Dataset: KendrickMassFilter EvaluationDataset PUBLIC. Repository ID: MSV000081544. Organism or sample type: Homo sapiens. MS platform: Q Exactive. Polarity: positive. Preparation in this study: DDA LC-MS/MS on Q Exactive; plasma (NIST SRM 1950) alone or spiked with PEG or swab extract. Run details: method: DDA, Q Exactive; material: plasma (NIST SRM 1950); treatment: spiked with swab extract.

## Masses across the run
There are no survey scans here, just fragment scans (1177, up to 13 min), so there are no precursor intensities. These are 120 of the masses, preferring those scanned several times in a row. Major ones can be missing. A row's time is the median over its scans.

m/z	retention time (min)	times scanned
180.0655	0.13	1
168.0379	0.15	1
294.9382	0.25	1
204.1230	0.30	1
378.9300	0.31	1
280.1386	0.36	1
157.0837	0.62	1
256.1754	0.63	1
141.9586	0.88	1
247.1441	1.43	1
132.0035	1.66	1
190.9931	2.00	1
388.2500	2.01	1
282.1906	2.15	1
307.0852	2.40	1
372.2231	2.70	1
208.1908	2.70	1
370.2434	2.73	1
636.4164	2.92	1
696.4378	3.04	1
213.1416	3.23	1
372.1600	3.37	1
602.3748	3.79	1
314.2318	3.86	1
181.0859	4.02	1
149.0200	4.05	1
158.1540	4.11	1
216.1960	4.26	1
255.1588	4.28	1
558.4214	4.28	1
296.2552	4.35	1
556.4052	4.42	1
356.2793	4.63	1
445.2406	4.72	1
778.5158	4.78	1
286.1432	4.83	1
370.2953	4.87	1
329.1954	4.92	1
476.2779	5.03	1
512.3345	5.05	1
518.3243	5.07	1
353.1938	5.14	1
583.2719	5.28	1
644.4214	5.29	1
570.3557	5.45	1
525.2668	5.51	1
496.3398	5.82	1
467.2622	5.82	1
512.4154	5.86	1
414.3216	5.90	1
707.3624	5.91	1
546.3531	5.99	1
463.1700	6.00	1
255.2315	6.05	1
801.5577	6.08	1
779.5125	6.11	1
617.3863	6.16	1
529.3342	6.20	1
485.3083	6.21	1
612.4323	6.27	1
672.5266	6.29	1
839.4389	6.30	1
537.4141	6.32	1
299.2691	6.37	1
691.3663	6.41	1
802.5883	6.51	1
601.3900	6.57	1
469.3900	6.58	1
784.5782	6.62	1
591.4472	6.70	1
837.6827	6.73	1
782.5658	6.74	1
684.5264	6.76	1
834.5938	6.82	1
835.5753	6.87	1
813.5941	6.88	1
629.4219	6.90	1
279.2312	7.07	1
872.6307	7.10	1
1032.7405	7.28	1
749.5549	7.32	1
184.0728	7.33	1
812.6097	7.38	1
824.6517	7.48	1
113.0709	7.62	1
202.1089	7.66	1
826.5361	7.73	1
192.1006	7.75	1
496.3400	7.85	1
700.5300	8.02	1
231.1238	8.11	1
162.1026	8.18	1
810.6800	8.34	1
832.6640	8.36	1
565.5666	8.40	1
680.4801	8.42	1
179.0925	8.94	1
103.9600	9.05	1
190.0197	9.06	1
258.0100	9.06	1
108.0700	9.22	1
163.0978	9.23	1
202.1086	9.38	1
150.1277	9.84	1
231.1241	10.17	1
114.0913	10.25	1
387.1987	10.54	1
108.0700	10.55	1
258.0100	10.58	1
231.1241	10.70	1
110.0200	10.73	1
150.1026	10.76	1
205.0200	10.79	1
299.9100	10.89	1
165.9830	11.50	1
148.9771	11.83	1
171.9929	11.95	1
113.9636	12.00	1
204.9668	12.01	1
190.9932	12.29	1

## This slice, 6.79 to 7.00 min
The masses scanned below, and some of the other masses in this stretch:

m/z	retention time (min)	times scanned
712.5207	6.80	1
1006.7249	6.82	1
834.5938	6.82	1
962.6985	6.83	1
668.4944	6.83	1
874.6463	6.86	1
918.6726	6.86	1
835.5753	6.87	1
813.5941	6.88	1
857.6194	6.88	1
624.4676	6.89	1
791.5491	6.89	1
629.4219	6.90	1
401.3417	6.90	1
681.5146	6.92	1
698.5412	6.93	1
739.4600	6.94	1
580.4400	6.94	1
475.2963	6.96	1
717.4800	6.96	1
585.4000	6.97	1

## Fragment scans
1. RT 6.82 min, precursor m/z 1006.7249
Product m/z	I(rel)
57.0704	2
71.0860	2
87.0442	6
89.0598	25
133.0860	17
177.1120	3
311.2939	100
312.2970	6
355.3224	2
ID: Ion C50H104NO18+, likely [M+NH4]+ of C50H100O18; structure open. Confidence 0.93.
Possible structures for C50H100O18 [M+NH4]+ (probability): CCCCCCCCCCCCCCCCCC(=O)OCCOCCOCCOCCOCCOCCOCCOCCOCCOCCOCCOCCOCCOCCOCCOCCO (in silico) (21%) | something else (79%)

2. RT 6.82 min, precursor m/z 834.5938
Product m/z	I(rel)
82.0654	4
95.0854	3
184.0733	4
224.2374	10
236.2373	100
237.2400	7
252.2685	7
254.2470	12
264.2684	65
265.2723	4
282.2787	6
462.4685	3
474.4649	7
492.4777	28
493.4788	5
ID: Ion C44H84NO13+, likely [M+H]+ of C44H83NO13; structure open. Confidence 0.99.

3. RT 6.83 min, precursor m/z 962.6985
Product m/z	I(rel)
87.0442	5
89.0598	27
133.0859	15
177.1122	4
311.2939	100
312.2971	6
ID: Ion C48H100NO17+, likely [M+NH4]+ of C48H96O17; structure open. Confidence 0.93.
Possible structures for C48H96O17 [M+NH4]+ (probability): CCCCCCCCCCCCCCCCCC(=O)OCCOCCOCCOCCOCCOCCOCCOCCOCCOCCOCCOCCOCCOCCOCCO (in silico) (20%) | something else (80%)

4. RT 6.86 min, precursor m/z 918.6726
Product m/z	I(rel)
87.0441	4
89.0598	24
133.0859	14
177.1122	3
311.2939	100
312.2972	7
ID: Likely CCCCCCCCCCCCCCCCCC(=O)OCCOCCOCCOCCOCCOCCOCCOCCOCCOCCOCCOCCOCCOCCO or a close isomer (C46H92O16, [M+NH4]+). Confidence 0.70.

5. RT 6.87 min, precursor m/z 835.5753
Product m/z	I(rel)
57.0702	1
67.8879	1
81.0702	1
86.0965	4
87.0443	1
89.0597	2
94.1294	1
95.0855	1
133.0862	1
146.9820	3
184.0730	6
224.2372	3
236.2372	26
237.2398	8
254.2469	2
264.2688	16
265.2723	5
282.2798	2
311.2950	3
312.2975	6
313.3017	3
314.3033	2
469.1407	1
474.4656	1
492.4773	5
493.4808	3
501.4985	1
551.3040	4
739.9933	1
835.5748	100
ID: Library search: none. No confident formula. Low-mass fragments fit 89.0597 C4H9O2+, 86.0965 C5H12N+.

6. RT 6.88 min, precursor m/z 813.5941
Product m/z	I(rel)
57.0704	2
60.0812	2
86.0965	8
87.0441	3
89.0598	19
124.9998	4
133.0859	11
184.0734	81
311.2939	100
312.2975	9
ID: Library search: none. No confident formula. Low-mass fragments fit 133.0859 C6H13O3+, 89.0598 C4H9O2+, 86.0965 C5H12N+.

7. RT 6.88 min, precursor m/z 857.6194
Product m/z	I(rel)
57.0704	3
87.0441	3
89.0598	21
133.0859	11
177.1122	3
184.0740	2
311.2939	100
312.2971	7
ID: Ion formula probably C44H89O15+. Confidence 0.73.

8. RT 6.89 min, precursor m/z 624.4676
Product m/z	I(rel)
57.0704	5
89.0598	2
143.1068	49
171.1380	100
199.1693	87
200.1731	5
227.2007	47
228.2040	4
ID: [M+NH4]+ of C32H62O10; best candidate, uncertain: CCCCCCCCCC(=O)OCCOCCOCCOCCOCCOCCOCCOC(=O)CCCCCCC. Confidence 0.53.
Possible structures for C32H62O10 [M+NH4]+ (probability): CCCCCCCCCC(=O)OCCOCCOCCOCCOCCOCCOCCOC(=O)CCCCCCC (53%) | CCCCCCCCCC(=O)OCCOCCOCCOCCOCCOCCOCCOC(=O)C(CC)CCCC (15%) | something else (32%)

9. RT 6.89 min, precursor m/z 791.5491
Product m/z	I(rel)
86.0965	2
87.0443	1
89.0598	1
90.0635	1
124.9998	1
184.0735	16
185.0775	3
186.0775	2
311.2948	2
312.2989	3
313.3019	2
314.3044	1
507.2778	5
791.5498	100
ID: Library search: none. No confident formula. Low-mass fragments fit 89.0598 C4H9O2+, 86.0965 C5H12N+.

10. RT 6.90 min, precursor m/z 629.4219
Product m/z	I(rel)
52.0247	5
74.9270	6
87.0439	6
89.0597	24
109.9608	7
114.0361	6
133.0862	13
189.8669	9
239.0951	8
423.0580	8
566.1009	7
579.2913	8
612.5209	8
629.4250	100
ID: Comes out with scan 8, and together they fit one molecule, C32H62O10, as [M+NH4]+ there and [M+Na]+ here. So this ion is probably C32H62NaO10+.

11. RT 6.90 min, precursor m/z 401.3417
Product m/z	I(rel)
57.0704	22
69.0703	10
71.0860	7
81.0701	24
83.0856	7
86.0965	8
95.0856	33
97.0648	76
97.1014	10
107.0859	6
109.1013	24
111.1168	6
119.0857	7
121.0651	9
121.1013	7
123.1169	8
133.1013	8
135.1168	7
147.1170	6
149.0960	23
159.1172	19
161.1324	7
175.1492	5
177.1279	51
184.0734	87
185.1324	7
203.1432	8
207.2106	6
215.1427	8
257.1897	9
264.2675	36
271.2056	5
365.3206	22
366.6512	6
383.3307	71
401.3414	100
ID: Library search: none. No confident formula. Losses from the precursor: H2O to 383.3307, 2 H2O to 365.3206. Low-mass fragments fit 149.0960 C10H13O+, 109.1013 C8H13+, 97.0648 C6H9O+, 95.0856 C7H11+, 81.0701 C6H9+.

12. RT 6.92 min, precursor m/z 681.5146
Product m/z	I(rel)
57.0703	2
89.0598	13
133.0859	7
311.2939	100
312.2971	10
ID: [M+H]+ of C36H72O11; a weak lead is CCCCCCCCCCCCCCCCCC(=O)OCCOCCOCCOCCOCCOCCOCCOCCOCCO or something close to it. Confidence 0.68.

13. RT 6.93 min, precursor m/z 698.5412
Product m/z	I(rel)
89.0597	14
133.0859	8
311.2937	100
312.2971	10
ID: Elutes with scan 12, and the two masses fit one molecule, C36H72O11, as [M+H]+ there and [M+NH4]+ here. Likely CCCCCCCCCCCCCCCCCC(=O)OCCOCCOCCOCCOCCOCCOCCOCCOCCO or a close isomer (C36H72O11, [M+NH4]+). Confidence 0.74. Class: Fatty Acyls.

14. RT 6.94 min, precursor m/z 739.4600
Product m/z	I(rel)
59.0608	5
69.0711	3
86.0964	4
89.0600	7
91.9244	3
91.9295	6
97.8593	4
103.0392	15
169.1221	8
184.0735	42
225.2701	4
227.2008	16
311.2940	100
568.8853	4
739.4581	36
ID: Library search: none. No confident formula. Low-mass fragments fit 169.1221 C10H17O2+, 103.0392 C4H7O3+, 89.0600 C4H9O2+, 59.0608 C2H7N2+.

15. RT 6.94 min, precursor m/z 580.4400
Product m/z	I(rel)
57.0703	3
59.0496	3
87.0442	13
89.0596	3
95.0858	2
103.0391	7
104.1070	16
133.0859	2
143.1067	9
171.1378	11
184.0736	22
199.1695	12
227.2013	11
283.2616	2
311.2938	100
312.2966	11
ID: Ion C30H62NO9+, likely [M+NH4]+ of C30H58O9; structure open. Another ion of the same compound would help confirm this. Confidence 0.72.

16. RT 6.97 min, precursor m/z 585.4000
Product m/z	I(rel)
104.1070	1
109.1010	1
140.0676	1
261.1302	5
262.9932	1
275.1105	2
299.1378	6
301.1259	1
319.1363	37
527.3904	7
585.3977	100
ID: [M+Na]+ of C30H58O9; a weak lead is CCCCCCCCCCCCCCCCCC(=O)OCCOCCOCCOCCOCCOCC(=O)O or something close to it. Confidence 0.68. Class: Carboxylic acids and derivatives.

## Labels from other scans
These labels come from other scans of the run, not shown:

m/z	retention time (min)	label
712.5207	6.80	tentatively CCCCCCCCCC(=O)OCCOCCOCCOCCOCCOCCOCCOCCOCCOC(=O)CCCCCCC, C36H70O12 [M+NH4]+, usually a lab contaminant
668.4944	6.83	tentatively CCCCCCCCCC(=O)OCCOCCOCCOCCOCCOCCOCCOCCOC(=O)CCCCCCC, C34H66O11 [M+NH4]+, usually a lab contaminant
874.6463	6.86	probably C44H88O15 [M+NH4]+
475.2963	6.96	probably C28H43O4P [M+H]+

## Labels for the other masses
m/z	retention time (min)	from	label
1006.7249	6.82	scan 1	probably C50H100O18 [M+NH4]+
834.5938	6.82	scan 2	probably C44H83NO13 [M+H]+
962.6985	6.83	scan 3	probably C48H96O17 [M+NH4]+
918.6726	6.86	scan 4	likely CCCCCCCCCCCCCCCCCC(=O)OCCOCCOCCOCCOCCOCCOCCOCCOCCOCCOCCOCCOCCOCCO or an isomer, C46H92O16 [M+NH4]+, usually a lab contaminant
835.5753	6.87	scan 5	unknown
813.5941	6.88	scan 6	unknown
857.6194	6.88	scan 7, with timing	probably [M+H]+ of the molecule that gives 874.6463 (C44H88O15)
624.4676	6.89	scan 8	tentatively CCCCCCCCCC(=O)OCCOCCOCCOCCOCCOCCOCCOC(=O)CCCCCCC, C32H62O10 [M+NH4]+, usually a lab contaminant
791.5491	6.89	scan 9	unknown
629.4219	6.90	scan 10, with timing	probably [M+Na]+ of the molecule that gives 624.4676 (C32H62O10), usually a lab contaminant
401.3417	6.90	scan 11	unknown
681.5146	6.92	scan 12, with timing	probably [M+H]+ of the molecule that gives 698.5412 (C36H72O11), usually a lab contaminant
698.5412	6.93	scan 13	likely CCCCCCCCCCCCCCCCCC(=O)OCCOCCOCCOCCOCCOCCOCCOCCOCCO or an isomer, C36H72O11 [M+NH4]+, usually a lab contaminant
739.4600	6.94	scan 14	unknown
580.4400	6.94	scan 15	probably C30H58O9 [M+NH4]+
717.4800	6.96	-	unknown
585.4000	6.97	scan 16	tentatively CCCCCCCCCCCCCCCCCC(=O)OCCOCCOCCOCCOCCOCC(=O)O or an isomer, C30H58O9 [M+Na]+, usually a lab contaminant

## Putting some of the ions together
- At 6.86 min, 2 masses probably come from one molecule, C44H88O15: 874.6463 [M+NH4]+ and 857.6194 [M+H]+.
- At 6.89 min, 2 masses probably come from one molecule, tentatively CCCCCCCCCC(=O)OCCOCCOCCOCCOCCOCCOCCOC(=O)CCCCCCC (C32H62O10), usually a lab contaminant: 624.4676 [M+NH4]+ and 629.4219 [M+Na]+.
- At 6.93 min, 2 masses probably come from one molecule, likely CCCCCCCCCCCCCCCCCC(=O)OCCOCCOCCOCCOCCOCCOCCOCCOCCO or an isomer (C36H72O11), usually a lab contaminant: 698.5412 [M+NH4]+ and 681.5146 [M+H]+.